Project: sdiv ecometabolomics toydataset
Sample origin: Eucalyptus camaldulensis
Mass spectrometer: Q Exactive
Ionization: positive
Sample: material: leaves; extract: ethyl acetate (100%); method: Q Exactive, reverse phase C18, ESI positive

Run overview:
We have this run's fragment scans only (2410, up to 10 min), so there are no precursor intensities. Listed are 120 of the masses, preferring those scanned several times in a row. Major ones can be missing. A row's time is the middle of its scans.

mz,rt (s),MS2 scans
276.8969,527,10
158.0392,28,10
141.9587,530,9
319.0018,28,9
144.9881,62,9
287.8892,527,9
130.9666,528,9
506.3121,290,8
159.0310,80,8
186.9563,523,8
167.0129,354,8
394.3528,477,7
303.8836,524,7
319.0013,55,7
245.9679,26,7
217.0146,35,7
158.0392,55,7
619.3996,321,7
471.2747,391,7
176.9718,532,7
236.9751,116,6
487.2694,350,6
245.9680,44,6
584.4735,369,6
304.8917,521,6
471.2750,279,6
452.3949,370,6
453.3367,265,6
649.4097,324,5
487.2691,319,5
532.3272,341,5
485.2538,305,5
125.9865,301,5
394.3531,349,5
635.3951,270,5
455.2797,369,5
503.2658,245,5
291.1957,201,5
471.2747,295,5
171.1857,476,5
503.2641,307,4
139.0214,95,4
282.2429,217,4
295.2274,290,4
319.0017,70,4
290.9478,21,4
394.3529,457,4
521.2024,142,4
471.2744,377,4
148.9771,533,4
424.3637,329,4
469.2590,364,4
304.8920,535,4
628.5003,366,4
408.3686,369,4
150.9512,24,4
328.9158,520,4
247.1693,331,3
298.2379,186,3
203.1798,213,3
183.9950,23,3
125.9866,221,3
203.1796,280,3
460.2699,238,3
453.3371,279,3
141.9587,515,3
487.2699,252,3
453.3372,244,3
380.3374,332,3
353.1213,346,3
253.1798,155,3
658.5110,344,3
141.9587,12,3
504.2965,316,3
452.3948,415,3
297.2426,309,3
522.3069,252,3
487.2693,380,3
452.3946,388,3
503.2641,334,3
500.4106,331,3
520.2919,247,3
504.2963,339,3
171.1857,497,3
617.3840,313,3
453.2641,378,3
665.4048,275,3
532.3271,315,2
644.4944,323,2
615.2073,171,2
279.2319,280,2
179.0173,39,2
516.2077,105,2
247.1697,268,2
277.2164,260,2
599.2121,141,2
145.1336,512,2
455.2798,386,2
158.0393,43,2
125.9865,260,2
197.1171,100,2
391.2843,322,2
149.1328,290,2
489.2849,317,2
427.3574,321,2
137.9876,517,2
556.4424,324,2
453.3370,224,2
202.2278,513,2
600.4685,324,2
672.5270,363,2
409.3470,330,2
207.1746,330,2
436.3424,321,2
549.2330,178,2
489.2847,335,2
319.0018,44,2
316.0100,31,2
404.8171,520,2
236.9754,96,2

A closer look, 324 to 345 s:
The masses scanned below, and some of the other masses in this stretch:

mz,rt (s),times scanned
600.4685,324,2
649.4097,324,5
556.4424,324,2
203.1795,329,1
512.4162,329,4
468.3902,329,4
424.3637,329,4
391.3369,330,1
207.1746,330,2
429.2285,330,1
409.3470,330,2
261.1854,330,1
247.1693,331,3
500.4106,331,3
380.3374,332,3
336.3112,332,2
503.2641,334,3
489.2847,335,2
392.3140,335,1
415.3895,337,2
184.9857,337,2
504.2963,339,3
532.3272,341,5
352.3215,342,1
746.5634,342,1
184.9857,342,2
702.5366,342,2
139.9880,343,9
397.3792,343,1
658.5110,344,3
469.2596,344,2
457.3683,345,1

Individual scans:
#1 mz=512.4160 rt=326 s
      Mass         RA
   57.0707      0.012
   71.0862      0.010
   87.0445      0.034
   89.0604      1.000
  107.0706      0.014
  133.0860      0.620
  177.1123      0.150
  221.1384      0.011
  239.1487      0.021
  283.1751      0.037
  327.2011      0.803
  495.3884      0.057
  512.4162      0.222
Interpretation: Likely formula C26H54O8 ([M+NH4]+, ion C26H58NO8+). Likely class: Organooxygen compounds.
Peaks:
89.0604 = C4H9O2+
133.0860 = C6H13O3+
177.1123 = C8H17O4+
327.2011 = C14H31O8+
495.3884 = C26H55O8+
512.4162 = precursor

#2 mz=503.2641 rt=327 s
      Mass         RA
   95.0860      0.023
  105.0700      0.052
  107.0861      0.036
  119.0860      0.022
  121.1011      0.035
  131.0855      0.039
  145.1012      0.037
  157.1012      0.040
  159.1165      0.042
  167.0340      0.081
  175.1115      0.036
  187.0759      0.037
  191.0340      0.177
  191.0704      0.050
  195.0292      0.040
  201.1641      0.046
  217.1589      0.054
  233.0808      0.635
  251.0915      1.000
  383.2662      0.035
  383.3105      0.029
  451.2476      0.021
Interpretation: The ion is C28H39O8+. Likely class: Prenol lipids.
Peaks:
105.0700 = C8H9+
157.1012 = C12H13+
159.1165 = C12H15+
167.0340 = C8H7O4+
191.0340 = C10H7O4+
191.0704 = C11H11O3+
195.0292 = C9H7O5+
201.1641 = C15H21+
217.1589 = C15H21O+
233.0808 = C13H13O4+
251.0915 = C13H15O5+

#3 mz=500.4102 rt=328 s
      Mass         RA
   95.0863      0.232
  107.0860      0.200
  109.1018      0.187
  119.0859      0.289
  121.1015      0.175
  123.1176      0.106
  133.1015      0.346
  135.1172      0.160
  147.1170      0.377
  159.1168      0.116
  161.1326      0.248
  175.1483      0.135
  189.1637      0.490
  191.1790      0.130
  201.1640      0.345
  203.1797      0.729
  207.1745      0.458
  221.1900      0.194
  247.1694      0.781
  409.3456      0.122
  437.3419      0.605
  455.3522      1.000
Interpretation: The ion is C32H54NO3+.
Peaks:
95.0863 = C7H11+
107.0860 = C8H11+
109.1018 = C8H13+
119.0859 = C9H11+
121.1015 = C9H13+
123.1176 = C9H15+
133.1015 = C10H13+
135.1172 = C10H15+
147.1170 = C11H15+
159.1168 = C12H15+
161.1326 = C12H17+
175.1483 = C13H19+
189.1637 = C14H21+
191.1790 = C14H23+
201.1640 = C15H21+
203.1797 = C15H23+
207.1745 = C14H23O+
221.1900 = C15H25O+
247.1694 = C16H23O2+
409.3456 = C29H45O+
437.3419 = C30H45O2+
455.3522 = C30H47O3+

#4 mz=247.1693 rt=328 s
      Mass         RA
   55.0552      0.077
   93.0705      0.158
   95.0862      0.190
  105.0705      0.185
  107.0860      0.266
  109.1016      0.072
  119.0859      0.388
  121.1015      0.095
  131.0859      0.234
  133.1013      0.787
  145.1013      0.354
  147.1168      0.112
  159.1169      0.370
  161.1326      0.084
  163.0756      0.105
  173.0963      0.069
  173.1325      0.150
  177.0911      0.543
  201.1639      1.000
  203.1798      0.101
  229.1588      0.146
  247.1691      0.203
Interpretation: The ion is C16H23O2+.
Peaks:
55.0552 = C4H7+
93.0705 = C7H9+
95.0862 = C7H11+
105.0705 = C8H9+
107.0860 = C8H11+
109.1016 = C8H13+
119.0859 = C9H11+
121.1015 = C9H13+
131.0859 = C10H11+
133.1013 = C10H13+
145.1013 = C11H13+
147.1168 = C11H15+
159.1169 = C12H15+
161.1326 = C12H17+
163.0756 = C10H11O2+
173.0963 = C12H13O+
173.1325 = C13H17+
177.0911 = C11H13O2+
201.1639 = C15H21+
203.1798 = C15H23+
229.1588 = C16H21O+
247.1691 = precursor

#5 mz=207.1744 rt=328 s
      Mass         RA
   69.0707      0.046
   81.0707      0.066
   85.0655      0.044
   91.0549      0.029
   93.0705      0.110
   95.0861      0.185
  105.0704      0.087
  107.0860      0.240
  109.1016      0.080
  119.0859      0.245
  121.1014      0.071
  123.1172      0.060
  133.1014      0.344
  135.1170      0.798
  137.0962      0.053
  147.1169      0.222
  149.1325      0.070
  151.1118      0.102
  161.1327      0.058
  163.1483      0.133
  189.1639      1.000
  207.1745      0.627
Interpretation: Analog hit: 12-Hydroxy lauric acid | O=C(O)CCCCCCCCCCCO | [M+H-2H2O]+ | delta +26.0157 | +C2H2. (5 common, 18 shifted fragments) That gives C14H23O+. Reads as C2H2 more (two carbons and a double bond). The link is tentative.
Peaks:
69.0707 = C5H9+
81.0707 = C6H9+
85.0655 = C5H9O+
91.0549 = C7H7+
93.0705 = C7H9+
95.0861 = C7H11+
105.0704 = C8H9+
107.0860 = C8H11+
109.1016 = C8H13+
119.0859 = C9H11+
121.1014 = C9H13+
123.1172 = C9H15+
133.1014 = C10H13+
135.1170 = C10H15+
137.0962 = C9H13O+
147.1169 = C11H15+
149.1325 = C11H17+
151.1118 = C10H15O+
161.1327 = C12H17+
163.1483 = C12H19+
189.1639 = C14H21+
207.1745 = precursor

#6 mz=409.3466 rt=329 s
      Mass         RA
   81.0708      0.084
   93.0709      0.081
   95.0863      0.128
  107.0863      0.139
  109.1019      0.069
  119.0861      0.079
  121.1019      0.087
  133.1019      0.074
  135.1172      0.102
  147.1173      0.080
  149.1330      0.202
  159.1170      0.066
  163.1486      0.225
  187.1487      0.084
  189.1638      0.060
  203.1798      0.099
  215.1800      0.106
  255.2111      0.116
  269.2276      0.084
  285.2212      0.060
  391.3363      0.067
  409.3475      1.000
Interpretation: The ion is C29H45O+.
Peaks:
81.0708 = C6H9+
93.0709 = C7H9+
95.0863 = C7H11+
107.0863 = C8H11+
109.1019 = C8H13+
119.0861 = C9H11+
121.1019 = C9H13+
133.1019 = C10H13+
135.1172 = C10H15+
147.1173 = C11H15+
149.1330 = C11H17+
159.1170 = C12H15+
163.1486 = C12H19+
187.1487 = C14H19+
189.1638 = C14H21+
203.1798 = C15H23+
215.1800 = C16H23+
255.2111 = C19H27+
269.2276 = C20H29+
285.2212 = C20H29O+
391.3363 = C29H43+
409.3475 = precursor

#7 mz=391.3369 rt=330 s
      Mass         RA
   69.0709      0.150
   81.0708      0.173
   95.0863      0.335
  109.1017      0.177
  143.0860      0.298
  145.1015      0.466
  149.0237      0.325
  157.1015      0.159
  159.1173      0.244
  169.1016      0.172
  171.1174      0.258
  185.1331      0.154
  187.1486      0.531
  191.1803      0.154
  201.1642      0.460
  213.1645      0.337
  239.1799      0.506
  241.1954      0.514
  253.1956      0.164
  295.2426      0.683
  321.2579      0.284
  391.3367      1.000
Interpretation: Ion formula probably C29H43+.
Peaks:
69.0709 = C5H9+
81.0708 = C6H9+
95.0863 = C7H11+
109.1017 = C8H13+
143.0860 = C11H11+
145.1015 = C11H13+
157.1015 = C12H13+
159.1173 = C12H15+
169.1016 = C13H13+
171.1174 = C13H15+
185.1331 = C14H17+
187.1486 = C14H19+
191.1803 = C14H23+
201.1642 = C15H21+
213.1645 = C16H21+
239.1799 = C18H23+
241.1954 = C18H25+
253.1956 = C19H25+
295.2426 = C22H31+
321.2579 = C24H33+
391.3367 = precursor

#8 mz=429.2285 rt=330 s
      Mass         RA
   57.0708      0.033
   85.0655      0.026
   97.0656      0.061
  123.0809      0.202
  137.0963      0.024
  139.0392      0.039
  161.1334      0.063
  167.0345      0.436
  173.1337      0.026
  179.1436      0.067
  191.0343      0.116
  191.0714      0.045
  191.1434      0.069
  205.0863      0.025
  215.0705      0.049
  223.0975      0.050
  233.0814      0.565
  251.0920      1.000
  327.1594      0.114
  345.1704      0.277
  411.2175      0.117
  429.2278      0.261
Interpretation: Ion formula probably C25H33O6+.
Peaks:
97.0656 = C6H9O+
123.0809 = C8H11O+
161.1334 = C12H17+
167.0345 = C8H7O4+
179.1436 = C12H19O+
191.0343 = C10H7O4+
191.0714 = C11H11O3+
191.1434 = C13H19O+
215.0705 = C13H11O3+
223.0975 = C12H15O4+
233.0814 = C13H13O4+
251.0920 = C13H15O5+
327.1594 = C20H23O4+
345.1704 = C20H25O5+
411.2175 = C25H31O5+
429.2278 = precursor

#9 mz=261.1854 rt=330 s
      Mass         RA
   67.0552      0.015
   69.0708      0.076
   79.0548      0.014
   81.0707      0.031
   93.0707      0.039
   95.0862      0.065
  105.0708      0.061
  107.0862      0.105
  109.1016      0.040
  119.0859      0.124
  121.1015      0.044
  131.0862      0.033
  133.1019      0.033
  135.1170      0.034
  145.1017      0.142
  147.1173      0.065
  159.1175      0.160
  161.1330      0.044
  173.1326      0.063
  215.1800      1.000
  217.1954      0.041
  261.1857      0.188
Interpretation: The ion is C17H25O2+.
Peaks:
69.0708 = C5H9+
95.0862 = C7H11+
105.0708 = C8H9+
107.0862 = C8H11+
109.1016 = C8H13+
119.0859 = C9H11+
121.1015 = C9H13+
145.1017 = C11H13+
147.1173 = C11H15+
159.1175 = C12H15+
161.1330 = C12H17+
173.1326 = C13H17+
215.1800 = C16H23+
217.1954 = C16H25+
261.1857 = precursor

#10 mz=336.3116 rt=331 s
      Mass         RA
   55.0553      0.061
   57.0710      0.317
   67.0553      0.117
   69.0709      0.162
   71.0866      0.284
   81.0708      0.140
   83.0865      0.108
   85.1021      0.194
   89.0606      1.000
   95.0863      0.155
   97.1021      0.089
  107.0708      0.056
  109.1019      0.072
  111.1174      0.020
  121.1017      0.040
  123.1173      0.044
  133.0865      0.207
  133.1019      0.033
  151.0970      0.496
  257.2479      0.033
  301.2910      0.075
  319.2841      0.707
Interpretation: [M+NH4]+ of C18H38O4; probably Triethylene Glycol Monododecyl Ether, CCCCCCCCCCCCOCCOCCOCCO or a near isomer. Likely class: Organooxygen compounds.
Peaks:
55.0553 = C4H7+
57.0710 = C4H9+
67.0553 = C5H7+
69.0709 = C5H9+
71.0866 = C5H11+
81.0708 = C6H9+
83.0865 = C6H11+
85.1021 = C6H13+
95.0863 = C7H11+
97.1021 = C7H13+
107.0708 = C4H11O3+
109.1019 = C8H13+
121.1017 = C9H13+
123.1173 = C9H15+
151.0970 = C6H15O4+
319.2841 = C18H39O4+

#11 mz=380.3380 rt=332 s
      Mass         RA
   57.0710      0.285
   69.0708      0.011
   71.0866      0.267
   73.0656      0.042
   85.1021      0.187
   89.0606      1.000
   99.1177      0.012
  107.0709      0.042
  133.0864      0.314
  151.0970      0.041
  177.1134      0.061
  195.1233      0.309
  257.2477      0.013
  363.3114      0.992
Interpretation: [M+NH4]+ of C20H42O5; probably 3,6,9,12-Tetraoxatetracosan-1-ol, CCCCCCCCCCCCOCCOCCOCCOCCO or a near isomer.
Peaks:
57.0710 = C4H9+
71.0866 = C5H11+
73.0656 = C4H9O+
85.1021 = C6H13+
107.0709 = C4H11O3+
151.0970 = C6H15O4+
195.1233 = C8H19O5+
363.3114 = C20H43O5+

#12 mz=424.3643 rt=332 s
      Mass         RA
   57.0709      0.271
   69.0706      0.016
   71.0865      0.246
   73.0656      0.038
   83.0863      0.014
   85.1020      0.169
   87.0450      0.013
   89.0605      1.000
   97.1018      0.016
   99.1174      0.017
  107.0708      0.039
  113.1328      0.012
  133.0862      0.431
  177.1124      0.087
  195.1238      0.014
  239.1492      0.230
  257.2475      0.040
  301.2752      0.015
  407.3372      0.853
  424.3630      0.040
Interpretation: [M+NH4]+ of C22H46O6; probably Laureth-5, CCCCCCCCCCCCOCCOCCOCCOCCOCCO or a near isomer. Likely class: Organooxygen compounds.
Peaks:
57.0709 = C4H9+
71.0865 = C5H11+
85.1020 = C6H13+
239.1492 = C10H23O6+
407.3372 = C22H47O6+
424.3630 = precursor

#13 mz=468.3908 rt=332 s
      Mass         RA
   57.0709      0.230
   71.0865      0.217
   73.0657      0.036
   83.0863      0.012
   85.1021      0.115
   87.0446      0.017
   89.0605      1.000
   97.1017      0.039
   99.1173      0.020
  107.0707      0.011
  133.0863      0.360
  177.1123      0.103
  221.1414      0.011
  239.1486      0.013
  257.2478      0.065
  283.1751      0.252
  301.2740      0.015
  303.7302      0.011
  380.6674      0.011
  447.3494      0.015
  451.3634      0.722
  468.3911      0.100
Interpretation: Tentatively Hexaethylene glycol monododecyl ether, CCCCCCCCCCCCOCCOCCOCCOCCOCCOCCO or a related isomer (C24H50O7, [M+NH4]+). Likely class: Organooxygen compounds.
Peaks:
57.0709 = C4H9+
71.0865 = C5H11+
85.1021 = C6H13+
257.2478 = C16H33O2+
283.1751 = C12H27O7+
451.3634 = C24H51O7+
468.3911 = precursor

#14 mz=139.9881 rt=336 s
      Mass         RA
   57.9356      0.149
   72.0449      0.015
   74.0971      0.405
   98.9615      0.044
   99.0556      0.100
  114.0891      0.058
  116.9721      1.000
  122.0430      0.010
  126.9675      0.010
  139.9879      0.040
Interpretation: Reads as inorganic or metal-containing ion. This scan alone may not settle the call.

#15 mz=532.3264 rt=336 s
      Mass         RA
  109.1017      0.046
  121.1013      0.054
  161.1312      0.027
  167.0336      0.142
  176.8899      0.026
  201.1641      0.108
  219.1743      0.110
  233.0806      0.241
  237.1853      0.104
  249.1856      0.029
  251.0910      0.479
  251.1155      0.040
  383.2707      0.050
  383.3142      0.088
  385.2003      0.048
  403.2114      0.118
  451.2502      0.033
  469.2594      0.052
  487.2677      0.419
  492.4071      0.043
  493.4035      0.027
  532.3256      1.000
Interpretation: Neutral losses: C2H7N to 487.2677. Small ions: 121.1013 C9H13+, 109.1017 C8H13+. No confident formula. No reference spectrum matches.

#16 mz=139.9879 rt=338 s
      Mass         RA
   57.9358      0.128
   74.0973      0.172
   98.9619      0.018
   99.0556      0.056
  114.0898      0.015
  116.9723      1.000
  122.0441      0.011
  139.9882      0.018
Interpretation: Reads as inorganic or metal-containing ion. This scan alone may not settle the call.

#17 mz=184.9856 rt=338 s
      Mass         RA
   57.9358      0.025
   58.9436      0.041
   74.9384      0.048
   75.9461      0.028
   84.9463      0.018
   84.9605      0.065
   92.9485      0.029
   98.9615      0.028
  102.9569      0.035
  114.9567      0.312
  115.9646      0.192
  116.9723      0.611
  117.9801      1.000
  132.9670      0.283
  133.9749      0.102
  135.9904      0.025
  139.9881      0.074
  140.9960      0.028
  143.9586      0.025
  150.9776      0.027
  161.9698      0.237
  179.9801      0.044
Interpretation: Reads as inorganic or metal-containing ion.

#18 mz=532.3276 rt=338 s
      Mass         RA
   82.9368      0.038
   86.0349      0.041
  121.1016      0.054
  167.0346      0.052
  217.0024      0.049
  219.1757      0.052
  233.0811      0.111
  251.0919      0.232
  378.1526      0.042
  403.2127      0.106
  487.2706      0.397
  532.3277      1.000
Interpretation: Neutral losses: C2H7N to 487.2706. Small ions: 121.1016 C9H13+. No confident formula. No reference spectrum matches.

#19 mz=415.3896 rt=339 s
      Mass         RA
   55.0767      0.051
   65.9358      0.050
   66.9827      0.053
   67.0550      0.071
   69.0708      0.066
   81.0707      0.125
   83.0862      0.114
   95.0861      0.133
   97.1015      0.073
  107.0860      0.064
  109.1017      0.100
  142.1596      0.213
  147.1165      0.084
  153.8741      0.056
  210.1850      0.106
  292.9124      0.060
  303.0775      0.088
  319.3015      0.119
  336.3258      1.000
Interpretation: Ion formula probably C24H51N2O3+. This ion alone may not settle the call.
Peaks:
67.0550 = C5H7+
69.0708 = C5H9+
81.0707 = C6H9+
83.0862 = C6H11+
95.0861 = C7H11+
97.1015 = C7H13+
107.0860 = C8H11+
109.1017 = C8H13+
142.1596 = C9H20N+
147.1165 = C11H15+
210.1850 = C13H24NO+
319.3015 = C22H39O+
336.3258 = C22H42NO+

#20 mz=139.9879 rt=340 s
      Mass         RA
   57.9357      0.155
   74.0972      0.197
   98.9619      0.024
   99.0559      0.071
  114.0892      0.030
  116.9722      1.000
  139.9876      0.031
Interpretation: Reads as inorganic or metal-containing ion. This scan alone may not settle the call.

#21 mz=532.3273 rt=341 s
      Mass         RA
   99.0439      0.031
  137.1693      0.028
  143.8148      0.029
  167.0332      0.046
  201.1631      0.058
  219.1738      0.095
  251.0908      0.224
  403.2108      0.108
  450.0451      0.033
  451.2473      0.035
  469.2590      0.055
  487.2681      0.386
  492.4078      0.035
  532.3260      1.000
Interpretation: Formula candidates: C30H46NO7+, score 0.70. Assuming C30H46NO7+: fragment formulas: 487.2681 C28H39O7+, 469.2590 C28H37O6+, 451.2473 C28H35O5+, 403.2108 C23H31O6+, 251.0908 C13H15O5+, 219.1738 C15H23O+, 99.0439 C5H7O2+. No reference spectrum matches.

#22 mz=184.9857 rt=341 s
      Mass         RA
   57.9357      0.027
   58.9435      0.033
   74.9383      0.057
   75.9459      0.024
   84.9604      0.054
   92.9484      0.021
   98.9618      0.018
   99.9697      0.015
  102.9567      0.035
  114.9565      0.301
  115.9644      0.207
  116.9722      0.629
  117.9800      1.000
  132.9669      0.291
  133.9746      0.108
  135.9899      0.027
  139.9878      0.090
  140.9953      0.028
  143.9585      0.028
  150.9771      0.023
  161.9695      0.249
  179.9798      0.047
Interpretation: Reads as inorganic or metal-containing ion.

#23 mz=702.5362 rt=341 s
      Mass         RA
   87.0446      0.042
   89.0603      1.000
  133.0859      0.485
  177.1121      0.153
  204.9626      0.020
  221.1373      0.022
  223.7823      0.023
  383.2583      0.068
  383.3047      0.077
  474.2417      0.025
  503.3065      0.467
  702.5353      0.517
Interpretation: Likely formula C35H72O12 ([M+NH4]+, ion C35H76NO12+). Likely class: Organooxygen compounds.
Ranked candidates for C35H72O12 [M+NH4]+:
CCCCCCCCCCCCCOCCOCCOCCOCCOCCOCCOCCOCCOCCOCCOCCO, p=0.46
CC(C)CCCCCCCCCCOCCOCCOCCOCCOCCOCCOCCOCCOCCOCCOCCO, p=0.04
not listed, p=0.50
Peaks:
87.0446 = C4H7O2+
89.0603 = C4H9O2+
133.0859 = C6H13O3+
177.1121 = C8H17O4+
383.2583 = C25H35O3+
503.3065 = C22H47O12+
702.5353 = precursor

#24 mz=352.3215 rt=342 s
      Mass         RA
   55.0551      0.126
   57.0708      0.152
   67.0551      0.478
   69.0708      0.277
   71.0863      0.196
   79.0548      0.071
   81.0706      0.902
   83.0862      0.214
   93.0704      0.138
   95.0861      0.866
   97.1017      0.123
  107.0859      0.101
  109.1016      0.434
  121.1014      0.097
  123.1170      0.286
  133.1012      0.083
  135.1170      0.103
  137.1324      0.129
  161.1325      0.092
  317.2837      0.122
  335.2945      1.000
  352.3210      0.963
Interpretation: The ion is C22H42NO2+. Likely class: Fatty Acyls.
Peaks:
55.0551 = C4H7+
57.0708 = C4H9+
67.0551 = C5H7+
69.0708 = C5H9+
71.0863 = C5H11+
79.0548 = C6H7+
81.0706 = C6H9+
83.0862 = C6H11+
93.0704 = C7H9+
95.0861 = C7H11+
97.1017 = C7H13+
107.0859 = C8H11+
109.1016 = C8H13+
121.1014 = C9H13+
123.1170 = C9H15+
133.1012 = C10H13+
135.1170 = C10H15+
137.1324 = C10H17+
161.1325 = C12H17+
317.2837 = C22H37O+
335.2945 = C22H39O2+
352.3210 = precursor

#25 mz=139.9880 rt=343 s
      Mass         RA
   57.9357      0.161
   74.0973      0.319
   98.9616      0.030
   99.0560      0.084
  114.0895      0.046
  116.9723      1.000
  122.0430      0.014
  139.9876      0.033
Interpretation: Reads as inorganic or metal-containing ion. This scan alone may not settle the call.

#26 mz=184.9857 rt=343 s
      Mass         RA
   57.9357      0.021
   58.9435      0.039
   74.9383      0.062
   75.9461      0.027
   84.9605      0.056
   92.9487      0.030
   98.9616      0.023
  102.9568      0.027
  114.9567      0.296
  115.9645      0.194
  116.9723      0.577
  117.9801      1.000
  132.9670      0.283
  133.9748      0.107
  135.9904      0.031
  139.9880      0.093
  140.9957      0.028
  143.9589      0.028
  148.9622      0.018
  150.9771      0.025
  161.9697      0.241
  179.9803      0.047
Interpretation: Reads as inorganic or metal-containing ion.

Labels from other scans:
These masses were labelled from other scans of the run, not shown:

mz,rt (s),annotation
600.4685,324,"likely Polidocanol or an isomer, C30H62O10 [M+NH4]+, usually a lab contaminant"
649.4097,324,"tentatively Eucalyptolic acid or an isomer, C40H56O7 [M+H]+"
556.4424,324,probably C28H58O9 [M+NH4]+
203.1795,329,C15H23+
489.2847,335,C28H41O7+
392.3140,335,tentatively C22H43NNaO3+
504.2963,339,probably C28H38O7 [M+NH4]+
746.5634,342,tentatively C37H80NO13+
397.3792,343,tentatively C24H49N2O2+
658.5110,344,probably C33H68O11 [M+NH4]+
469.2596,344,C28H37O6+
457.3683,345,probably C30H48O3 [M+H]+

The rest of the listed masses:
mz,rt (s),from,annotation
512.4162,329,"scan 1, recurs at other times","probably C26H54O8 [M+NH4]+ (perhaps background, or a peak's tail)"
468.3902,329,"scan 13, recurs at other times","tentatively Hexaethylene glycol monododecyl ether or an isomer, C24H50O7 [M+NH4]+, usually a lab contaminant (perhaps background, or a peak's tail)"
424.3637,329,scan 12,"likely Laureth-5 or an isomer, C22H46O6 [M+NH4]+, usually a lab contaminant"
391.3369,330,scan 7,tentatively C29H43+
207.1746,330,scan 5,C14H23O+
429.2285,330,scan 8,tentatively C25H33O6+
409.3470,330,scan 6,C29H45O+
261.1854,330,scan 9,C17H25O2+
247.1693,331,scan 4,C16H23O2+
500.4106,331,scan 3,C32H54NO3+
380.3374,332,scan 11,"likely 3,6,9,12-Tetraoxatetracosan-1-ol or an isomer, C20H42O5 [M+NH4]+, usually a lab contaminant"
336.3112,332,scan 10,"likely Triethylene Glycol Monododecyl Ether or an isomer, C18H38O4 [M+NH4]+, usually a lab contaminant"
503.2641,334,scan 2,C28H39O8+
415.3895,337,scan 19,tentatively C24H51N2O3+
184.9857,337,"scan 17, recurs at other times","probably an inorganic or metal-containing ion (perhaps background, or a peak's tail)"
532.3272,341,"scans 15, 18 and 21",unassigned
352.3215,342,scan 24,C22H42NO2+
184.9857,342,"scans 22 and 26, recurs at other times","probably an inorganic or metal-containing ion (perhaps background, or a peak's tail)"
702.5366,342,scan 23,probably C35H72O12 [M+NH4]+
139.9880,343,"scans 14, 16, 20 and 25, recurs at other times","probably an inorganic or metal-containing ion (perhaps background, or a peak's tail)"